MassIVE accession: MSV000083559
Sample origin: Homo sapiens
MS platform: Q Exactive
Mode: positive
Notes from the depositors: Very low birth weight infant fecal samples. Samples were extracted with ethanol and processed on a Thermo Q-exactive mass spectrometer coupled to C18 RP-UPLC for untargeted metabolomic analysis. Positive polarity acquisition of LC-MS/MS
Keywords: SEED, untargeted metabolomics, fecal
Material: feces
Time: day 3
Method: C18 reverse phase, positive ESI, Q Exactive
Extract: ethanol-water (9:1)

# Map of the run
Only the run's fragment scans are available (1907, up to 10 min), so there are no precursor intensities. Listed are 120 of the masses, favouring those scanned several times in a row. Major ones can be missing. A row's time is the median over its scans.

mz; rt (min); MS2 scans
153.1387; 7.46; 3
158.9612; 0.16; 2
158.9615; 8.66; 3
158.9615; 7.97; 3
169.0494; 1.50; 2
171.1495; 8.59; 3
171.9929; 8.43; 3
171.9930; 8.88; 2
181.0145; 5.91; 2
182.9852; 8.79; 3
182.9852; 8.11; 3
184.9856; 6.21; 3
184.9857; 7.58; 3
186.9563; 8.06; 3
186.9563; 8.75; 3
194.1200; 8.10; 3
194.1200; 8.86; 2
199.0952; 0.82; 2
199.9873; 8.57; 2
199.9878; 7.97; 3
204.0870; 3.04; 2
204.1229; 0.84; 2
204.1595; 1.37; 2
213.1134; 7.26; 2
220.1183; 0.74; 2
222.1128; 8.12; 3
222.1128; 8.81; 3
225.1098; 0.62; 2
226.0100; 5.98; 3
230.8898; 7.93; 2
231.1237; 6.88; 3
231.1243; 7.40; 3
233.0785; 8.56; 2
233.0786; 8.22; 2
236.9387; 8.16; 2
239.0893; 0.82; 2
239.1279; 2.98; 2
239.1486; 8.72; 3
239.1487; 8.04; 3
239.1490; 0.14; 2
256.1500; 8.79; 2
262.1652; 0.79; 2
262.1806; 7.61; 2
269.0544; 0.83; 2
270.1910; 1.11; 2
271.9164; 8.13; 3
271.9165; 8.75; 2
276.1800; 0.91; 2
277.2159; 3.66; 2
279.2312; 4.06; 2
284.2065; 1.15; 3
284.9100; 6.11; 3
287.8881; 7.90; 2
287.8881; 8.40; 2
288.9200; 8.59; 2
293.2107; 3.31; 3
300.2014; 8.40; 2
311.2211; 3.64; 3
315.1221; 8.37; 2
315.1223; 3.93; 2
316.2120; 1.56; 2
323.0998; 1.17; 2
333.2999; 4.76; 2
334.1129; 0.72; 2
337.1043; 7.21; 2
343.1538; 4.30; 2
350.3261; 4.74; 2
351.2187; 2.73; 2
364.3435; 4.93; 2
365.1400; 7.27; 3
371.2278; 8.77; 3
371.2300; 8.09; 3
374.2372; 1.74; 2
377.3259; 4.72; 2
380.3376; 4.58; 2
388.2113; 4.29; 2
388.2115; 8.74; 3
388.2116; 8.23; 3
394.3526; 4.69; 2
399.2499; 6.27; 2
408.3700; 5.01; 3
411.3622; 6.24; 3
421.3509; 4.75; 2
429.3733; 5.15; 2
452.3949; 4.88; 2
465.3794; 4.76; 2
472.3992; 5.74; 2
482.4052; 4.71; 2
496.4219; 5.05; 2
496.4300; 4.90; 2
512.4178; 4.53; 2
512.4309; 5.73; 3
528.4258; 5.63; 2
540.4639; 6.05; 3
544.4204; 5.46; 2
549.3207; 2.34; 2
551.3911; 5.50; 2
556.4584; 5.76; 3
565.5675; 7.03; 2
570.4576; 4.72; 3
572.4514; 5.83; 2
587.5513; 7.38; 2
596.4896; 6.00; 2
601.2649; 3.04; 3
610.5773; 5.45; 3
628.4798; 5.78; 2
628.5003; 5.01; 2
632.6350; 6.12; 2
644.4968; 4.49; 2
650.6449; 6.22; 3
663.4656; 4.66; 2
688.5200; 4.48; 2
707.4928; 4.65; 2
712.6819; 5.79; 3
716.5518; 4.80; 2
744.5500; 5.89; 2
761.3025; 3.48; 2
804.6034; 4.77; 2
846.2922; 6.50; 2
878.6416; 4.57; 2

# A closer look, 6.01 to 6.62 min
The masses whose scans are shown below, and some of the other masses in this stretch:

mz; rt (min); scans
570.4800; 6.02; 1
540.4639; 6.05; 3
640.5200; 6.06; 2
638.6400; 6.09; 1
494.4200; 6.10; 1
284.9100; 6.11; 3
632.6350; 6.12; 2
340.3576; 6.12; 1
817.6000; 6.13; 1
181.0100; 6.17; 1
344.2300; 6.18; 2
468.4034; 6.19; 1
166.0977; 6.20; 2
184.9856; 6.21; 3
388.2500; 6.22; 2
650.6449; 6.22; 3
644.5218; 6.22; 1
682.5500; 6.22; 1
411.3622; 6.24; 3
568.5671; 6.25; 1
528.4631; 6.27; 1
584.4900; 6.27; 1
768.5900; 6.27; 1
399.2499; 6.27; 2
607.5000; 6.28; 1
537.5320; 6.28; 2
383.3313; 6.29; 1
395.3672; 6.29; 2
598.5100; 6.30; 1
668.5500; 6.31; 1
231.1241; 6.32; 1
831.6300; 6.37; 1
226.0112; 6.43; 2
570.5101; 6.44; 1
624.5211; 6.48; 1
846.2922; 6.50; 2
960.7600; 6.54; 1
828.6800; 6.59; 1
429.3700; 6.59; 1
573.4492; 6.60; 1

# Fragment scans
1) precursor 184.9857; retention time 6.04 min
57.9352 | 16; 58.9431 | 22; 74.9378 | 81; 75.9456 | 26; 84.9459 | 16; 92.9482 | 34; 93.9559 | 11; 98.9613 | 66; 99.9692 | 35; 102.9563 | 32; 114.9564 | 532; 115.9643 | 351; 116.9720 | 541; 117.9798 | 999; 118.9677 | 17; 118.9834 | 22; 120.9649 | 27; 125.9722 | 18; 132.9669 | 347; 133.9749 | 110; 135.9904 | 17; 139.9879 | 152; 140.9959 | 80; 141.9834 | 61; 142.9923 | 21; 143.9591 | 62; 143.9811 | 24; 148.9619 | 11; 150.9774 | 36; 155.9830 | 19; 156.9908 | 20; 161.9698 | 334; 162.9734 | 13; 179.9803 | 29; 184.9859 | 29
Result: Reads as inorganic or metal-containing ion.

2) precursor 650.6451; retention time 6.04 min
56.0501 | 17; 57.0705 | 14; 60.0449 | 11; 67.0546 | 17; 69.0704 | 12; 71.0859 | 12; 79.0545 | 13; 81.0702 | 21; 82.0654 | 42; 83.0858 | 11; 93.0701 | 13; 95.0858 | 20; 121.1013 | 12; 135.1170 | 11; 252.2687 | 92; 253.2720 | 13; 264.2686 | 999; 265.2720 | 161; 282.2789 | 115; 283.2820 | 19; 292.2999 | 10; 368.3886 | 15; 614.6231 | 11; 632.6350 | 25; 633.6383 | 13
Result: [M+H]+ of Cer 18:1;O2/24:0, C42H83NO3 (rule-based lipid annotation).
Fragment ions: m/z 82.0654 C5H8N+; m/z 252.2687 C17H34N+; m/z 264.2686 C18H34N+; m/z 282.2789 C18H36NO+

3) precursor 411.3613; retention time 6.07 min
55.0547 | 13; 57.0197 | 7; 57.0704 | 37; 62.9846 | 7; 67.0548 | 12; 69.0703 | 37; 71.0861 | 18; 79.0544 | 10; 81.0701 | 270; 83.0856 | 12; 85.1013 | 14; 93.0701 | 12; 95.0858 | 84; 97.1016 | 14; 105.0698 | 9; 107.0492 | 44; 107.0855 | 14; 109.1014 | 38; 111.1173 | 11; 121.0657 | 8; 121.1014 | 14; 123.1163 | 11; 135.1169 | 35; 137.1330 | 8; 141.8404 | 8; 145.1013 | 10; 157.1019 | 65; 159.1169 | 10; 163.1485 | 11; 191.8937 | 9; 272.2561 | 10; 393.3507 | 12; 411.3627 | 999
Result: Composition C29H47O+; not identified further. Class: Steroids and steroid derivatives.
Fragment ions: m/z 55.0547 C4H7+; m/z 57.0704 C4H9+; m/z 67.0548 C5H7+; m/z 69.0703 C5H9+; m/z 71.0861 C5H11+; m/z 81.0701 C6H9+; m/z 83.0856 C6H11+; m/z 85.1013 C6H13+; m/z 93.0701 C7H9+; m/z 95.0858 C7H11+; m/z 97.1016 C7H13+; m/z 107.0492 C7H7O+; m/z 107.0855 C8H11+; m/z 109.1014 C8H13+; m/z 121.1014 C9H13+; m/z 123.1163 C9H15+; m/z 135.1169 C10H15+; m/z 157.1019 C12H13+; m/z 163.1485 C12H19+; m/z 393.3507 C29H45+ (loss of H2O); m/z 411.3627 C29H47O+ precursor

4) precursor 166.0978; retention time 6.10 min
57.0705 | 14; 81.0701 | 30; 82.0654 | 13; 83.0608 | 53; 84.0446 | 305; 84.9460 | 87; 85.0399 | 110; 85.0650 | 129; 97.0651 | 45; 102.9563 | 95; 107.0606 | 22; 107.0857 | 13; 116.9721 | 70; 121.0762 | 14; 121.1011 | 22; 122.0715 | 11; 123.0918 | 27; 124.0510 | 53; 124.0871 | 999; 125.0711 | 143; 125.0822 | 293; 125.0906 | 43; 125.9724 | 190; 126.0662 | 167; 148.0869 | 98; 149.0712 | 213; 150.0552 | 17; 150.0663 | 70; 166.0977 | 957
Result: Composition C8H12N3O+; not identified further.
Fragment ions: m/z 83.0608 C4H7N2+ (loss of C4H5NO); m/z 84.0446 C4H6NO+ (loss of C4H6N2); m/z 85.0399 C3H5N2O+ (loss of C5H7N); m/z 85.0650 C5H9O+ (loss of C3H3N3); m/z 97.0651 C6H9O+ (loss of C2H3N3); m/z 124.0510 C5H6N3O+ (loss of C3H6); m/z 124.0871 C6H10N3+ (loss of C2H2O); m/z 125.0711 C6H9N2O+ (loss of C2H3N); m/z 126.0662 C5H8N3O+ (loss of C3H4); m/z 148.0869 C8H10N3+ (loss of H2O); m/z 149.0712 C8H9N2O+ (loss of NH3); m/z 150.0663 C7H8N3O+ (loss of CH4); m/z 166.0977 C8H12N3O+ precursor

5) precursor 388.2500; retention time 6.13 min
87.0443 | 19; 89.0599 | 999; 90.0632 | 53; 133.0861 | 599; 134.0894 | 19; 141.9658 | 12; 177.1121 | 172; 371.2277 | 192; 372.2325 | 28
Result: By mass alone: 89.0599 C4H9O2+. Formula candidates: C20H38NO4S+ 0.39.

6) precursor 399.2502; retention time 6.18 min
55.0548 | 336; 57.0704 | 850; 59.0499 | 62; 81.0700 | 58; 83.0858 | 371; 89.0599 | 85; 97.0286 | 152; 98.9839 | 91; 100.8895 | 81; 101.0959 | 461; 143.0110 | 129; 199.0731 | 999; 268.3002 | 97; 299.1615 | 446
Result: Composition C18H40O7P+; not identified further. Class: Organic phosphoric acids and derivatives.
Fragment ions: m/z 55.0548 C4H7+; m/z 57.0704 C4H9+; m/z 59.0499 C3H7O+; m/z 81.0700 C6H9+; m/z 83.0858 C6H11+; m/z 89.0599 C4H9O2+; m/z 97.0286 C5H5O2+; m/z 98.9839 H4O4P+; m/z 101.0959 C6H13O+; m/z 143.0110 C2H8O5P+; m/z 199.0731 C6H16O5P+; m/z 299.1615 C12H28O6P+ (loss of C6H12O)

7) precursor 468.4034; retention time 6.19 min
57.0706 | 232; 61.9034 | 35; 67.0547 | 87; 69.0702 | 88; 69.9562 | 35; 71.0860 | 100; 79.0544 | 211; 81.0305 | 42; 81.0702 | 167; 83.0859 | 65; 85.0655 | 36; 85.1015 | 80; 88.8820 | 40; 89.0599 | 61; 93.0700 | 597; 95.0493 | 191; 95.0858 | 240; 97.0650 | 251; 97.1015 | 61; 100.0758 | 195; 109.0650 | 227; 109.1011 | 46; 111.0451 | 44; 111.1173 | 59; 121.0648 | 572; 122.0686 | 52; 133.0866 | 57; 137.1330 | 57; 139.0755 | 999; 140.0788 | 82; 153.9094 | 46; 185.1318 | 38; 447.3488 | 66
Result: Formula candidates: C28H54NO4+ 0.78. If C28H54NO4+: peaks explained: 139.0755 C8H11O2+, 137.1330 C10H17+, 121.0648 C8H9O+, 111.1173 C8H15+, 111.0451 C6H7O2+, 109.1011 C8H13+, 109.0650 C7H9O+, 100.0758 C5H10NO+, 97.1015 C7H13+, 97.0650 C6H9O+, 95.0858 C7H11+, 95.0493 C6H7O+, 93.0700 C7H9+, 85.1015 C6H13+, 83.0859 C6H11+, 81.0702 C6H9+, 79.0544 C6H7+, 71.0860 C5H11+, 69.0702 C5H9+, 67.0547 C5H7+, 57.0706 C4H9+.

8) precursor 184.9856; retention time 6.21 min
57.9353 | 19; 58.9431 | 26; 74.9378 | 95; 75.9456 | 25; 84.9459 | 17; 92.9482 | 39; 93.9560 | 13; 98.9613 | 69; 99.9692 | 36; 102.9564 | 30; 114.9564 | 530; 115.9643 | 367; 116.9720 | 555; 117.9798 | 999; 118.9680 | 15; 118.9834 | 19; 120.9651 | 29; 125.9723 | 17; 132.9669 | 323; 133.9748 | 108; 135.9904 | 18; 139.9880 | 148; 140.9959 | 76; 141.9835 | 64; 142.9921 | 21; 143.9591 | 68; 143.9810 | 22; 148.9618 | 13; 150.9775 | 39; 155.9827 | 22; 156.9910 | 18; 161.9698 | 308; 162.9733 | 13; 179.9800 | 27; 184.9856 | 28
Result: Reads as inorganic or metal-containing ion.

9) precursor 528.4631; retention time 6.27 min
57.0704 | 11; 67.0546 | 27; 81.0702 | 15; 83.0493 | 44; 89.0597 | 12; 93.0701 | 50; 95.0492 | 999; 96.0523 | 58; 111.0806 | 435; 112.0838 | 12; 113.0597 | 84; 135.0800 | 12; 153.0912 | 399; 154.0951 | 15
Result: Ion formula probably C31H62NO5+. Another ion of the same compound would help confirm this.
Fragment ions: m/z 83.0493 C5H7O+; m/z 93.0701 C7H9+; m/z 95.0492 C6H7O+; m/z 111.0806 C7H11O+; m/z 113.0597 C6H9O2+; m/z 153.0912 C9H13O2+

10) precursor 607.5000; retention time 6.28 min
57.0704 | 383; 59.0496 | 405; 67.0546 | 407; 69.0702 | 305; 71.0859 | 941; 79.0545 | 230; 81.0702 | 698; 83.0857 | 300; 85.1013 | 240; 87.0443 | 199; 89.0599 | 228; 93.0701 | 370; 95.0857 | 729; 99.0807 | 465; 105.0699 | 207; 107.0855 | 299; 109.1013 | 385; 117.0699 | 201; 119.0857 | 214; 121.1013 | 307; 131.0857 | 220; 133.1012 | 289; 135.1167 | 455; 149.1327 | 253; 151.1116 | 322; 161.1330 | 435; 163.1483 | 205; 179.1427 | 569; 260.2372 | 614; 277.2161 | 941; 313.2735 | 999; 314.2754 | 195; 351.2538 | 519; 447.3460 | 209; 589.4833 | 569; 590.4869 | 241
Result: By mass alone: 163.1483 C12H19+, 161.1330 C12H17+, 149.1327 C11H17+, 135.1167 C10H15+, 133.1012 C10H13+, 131.0857 C10H11+, 121.1013 C9H13+, 119.0857 C9H11+, 117.0699 C9H9+, 109.1013 C8H13+, 107.0855 C8H11+, 105.0699 C8H9+, 95.0857 C7H11+, 93.0701 C7H9+, 89.0599 C4H9O2+, 87.0443 C4H7O2+, 85.1013 C6H13+, 83.0857 C6H11+, 81.0702 C6H9+, 79.0545 C6H7+, 71.0859 C5H11+, 69.0702 C5H9+, 67.0546 C5H7+, 59.0496 C3H7O+, 57.0704 C4H9+.

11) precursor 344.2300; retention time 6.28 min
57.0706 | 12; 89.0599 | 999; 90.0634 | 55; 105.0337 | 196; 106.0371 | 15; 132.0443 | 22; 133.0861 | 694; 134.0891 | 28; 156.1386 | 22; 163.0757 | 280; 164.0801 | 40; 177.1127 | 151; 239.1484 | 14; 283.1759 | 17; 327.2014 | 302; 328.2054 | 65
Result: [M+NH4]+ of C14H30O8, probably heptaethylene glycol, OCCOCCOCCOCCOCCOCCOCCO. Class: Organooxygen compounds.
Chance of each structure for C14H30O8 [M+NH4]+: heptaethylene glycol, OCCOCCOCCOCCOCCOCCOCCO 0.88; none of these 0.12
Fragment ions: m/z 89.0599 C4H9O2+ (*CCOCCO); m/z 105.0337 C7H5O+; m/z 133.0861 C6H13O3+ (*CCOCCOCCO); m/z 163.0757 C10H11O2+; m/z 177.1127 C8H17O4+ (*CCOCCOCCOCCO); m/z 327.2014 C14H31O8+ (loss of NH3)

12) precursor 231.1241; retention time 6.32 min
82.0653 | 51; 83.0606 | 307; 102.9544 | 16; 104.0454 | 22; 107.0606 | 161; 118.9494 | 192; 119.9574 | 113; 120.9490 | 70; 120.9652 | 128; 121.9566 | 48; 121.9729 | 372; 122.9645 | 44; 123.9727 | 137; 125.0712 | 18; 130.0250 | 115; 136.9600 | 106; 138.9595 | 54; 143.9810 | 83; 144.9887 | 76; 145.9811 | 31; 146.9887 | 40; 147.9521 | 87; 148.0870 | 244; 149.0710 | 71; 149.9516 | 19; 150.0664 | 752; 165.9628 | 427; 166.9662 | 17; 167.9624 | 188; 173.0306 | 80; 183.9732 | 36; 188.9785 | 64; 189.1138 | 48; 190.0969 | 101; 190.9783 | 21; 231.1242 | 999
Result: Composition C12H15N4O+; not identified further. A better scan would help confirm this.

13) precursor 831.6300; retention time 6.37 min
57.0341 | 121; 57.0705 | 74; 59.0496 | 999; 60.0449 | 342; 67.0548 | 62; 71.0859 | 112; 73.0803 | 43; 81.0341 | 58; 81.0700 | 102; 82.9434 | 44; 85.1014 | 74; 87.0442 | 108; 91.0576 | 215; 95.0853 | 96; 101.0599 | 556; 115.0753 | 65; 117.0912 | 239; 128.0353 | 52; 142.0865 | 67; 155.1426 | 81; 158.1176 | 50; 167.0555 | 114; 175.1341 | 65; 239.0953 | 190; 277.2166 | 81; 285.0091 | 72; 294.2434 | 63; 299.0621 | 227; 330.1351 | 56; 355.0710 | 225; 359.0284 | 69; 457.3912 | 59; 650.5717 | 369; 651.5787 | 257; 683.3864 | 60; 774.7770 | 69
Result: Ion formula probably C48H88NaO9+. Another ion of the same compound would help confirm this.
Fragment ions: m/z 57.0341 C3H5O+; m/z 57.0705 C4H9+; m/z 59.0496 C3H7O+; m/z 67.0548 C5H7+; m/z 71.0859 C5H11+; m/z 81.0341 C5H5O+; m/z 81.0700 C6H9+; m/z 85.1014 C6H13+; m/z 87.0442 C4H7O2+; m/z 95.0853 C7H11+; m/z 101.0599 C5H9O2+; m/z 115.0753 C6H11O2+; m/z 117.0912 C6H13O2+; m/z 155.1426 C10H19O+; m/z 167.0555 C5H11O6+; m/z 175.1341 C9H19O3+; m/z 277.2166 C18H29O2+; m/z 457.3912 C27H53O5+

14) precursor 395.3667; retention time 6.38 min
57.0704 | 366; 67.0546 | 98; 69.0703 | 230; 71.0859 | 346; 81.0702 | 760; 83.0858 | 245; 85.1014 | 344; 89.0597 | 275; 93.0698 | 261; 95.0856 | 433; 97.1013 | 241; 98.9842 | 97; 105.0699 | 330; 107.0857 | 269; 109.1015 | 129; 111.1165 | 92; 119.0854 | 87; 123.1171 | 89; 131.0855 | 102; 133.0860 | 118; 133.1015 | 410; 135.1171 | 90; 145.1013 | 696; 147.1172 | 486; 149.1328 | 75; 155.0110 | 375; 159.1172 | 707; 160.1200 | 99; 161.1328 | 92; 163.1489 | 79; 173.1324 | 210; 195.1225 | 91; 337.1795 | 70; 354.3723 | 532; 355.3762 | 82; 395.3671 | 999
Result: Ion formula probably C29H47+.
Fragment ions: m/z 57.0704 C4H9+; m/z 67.0546 C5H7+; m/z 69.0703 C5H9+; m/z 71.0859 C5H11+; m/z 81.0702 C6H9+; m/z 83.0858 C6H11+; m/z 85.1014 C6H13+; m/z 93.0698 C7H9+; m/z 95.0856 C7H11+; m/z 97.1013 C7H13+; m/z 105.0699 C8H9+; m/z 107.0857 C8H11+; m/z 109.1015 C8H13+; m/z 111.1165 C8H15+; m/z 119.0854 C9H11+; m/z 123.1171 C9H15+; m/z 131.0855 C10H11+; m/z 133.1015 C10H13+; m/z 135.1171 C10H15+; m/z 145.1013 C11H13+; m/z 147.1172 C11H15+; m/z 149.1328 C11H17+; m/z 159.1172 C12H15+; m/z 161.1328 C12H17+; m/z 163.1489 C12H19+; m/z 173.1324 C13H17+; m/z 395.3671 C29H47+ precursor

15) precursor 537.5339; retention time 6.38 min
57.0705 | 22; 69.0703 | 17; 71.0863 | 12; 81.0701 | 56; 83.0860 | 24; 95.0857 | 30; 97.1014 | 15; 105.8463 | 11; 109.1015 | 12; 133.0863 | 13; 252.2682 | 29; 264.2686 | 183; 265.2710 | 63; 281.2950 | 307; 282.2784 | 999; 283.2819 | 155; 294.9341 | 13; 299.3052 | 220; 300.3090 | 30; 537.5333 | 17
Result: Ion formula probably C34H69N2O2+.
Chance of each structure for C34H68N2O2 [M+H]+: N-[2-(hexadecanoylamino)ethyl]hexadecanamide, CCCCCCCCCCCCCCCC(=O)NCCNC(=O)CCCCCCCCCCCCCCC 0.33; N-(2-aminoethyl)-N-hexadecanoylhexadecanamide, CCCCCCCCCCCCCCCC(=O)N(CCN)C(=O)CCCCCCCCCCCCCCC 0.04; none of these 0.63
Fragment ions: m/z 81.0701 C6H9+; m/z 264.2686 C18H34N+; m/z 281.2950 C18H37N2+; m/z 282.2784 C18H36NO+; m/z 299.3052 C18H39N2O+; m/z 537.5333 C34H69N2O2+ precursor

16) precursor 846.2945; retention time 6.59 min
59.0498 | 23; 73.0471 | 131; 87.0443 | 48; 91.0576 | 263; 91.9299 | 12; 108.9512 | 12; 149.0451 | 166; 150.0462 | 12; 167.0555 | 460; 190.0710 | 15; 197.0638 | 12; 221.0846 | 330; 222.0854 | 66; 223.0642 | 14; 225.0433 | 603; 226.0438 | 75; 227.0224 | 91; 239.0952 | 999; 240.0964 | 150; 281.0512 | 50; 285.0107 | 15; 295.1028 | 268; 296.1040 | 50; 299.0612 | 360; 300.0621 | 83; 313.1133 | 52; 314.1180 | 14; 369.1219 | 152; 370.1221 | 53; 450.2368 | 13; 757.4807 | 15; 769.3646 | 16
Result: Reads as siloxane background ion.

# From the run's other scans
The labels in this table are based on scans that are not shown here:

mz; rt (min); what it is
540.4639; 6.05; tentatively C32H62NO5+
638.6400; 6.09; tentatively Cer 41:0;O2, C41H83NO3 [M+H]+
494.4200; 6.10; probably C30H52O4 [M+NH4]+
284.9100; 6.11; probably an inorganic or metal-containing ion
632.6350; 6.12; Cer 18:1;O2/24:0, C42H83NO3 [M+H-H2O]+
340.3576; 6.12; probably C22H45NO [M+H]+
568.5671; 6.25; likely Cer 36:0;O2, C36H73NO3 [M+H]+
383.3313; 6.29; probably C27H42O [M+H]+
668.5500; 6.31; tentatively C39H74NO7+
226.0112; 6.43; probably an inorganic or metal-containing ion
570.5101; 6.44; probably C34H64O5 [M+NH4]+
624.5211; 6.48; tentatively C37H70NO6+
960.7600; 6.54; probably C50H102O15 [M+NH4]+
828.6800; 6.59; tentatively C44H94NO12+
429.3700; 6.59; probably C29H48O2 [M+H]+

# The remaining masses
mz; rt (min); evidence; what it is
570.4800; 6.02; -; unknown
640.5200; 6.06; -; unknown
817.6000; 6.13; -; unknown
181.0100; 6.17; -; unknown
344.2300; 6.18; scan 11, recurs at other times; likely heptaethylene glycol, C14H30O8 [M+NH4]+, usually a lab contaminant (perhaps background, or a peak's tail)
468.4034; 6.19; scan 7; unknown
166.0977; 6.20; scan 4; C8H12N3O+
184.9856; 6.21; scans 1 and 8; probably an inorganic or metal-containing ion
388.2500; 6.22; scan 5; unknown
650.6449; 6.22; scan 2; Cer 18:1;O2/24:0, C42H83NO3 [M+H]+
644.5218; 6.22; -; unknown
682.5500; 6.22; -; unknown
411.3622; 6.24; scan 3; C29H47O+
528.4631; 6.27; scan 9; tentatively C31H62NO5+
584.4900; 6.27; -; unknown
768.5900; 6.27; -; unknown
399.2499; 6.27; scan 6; C18H40O7P+
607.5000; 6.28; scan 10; unknown
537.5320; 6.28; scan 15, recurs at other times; tentatively C34H69N2O2+ (perhaps background, or a peak's tail)
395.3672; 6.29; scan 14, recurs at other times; tentatively C29H47+ (perhaps background, or a peak's tail)
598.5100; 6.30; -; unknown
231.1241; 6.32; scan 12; probably C12H15N4O+
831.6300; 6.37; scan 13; tentatively C48H88NaO9+
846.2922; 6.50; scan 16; probably a siloxane background ion
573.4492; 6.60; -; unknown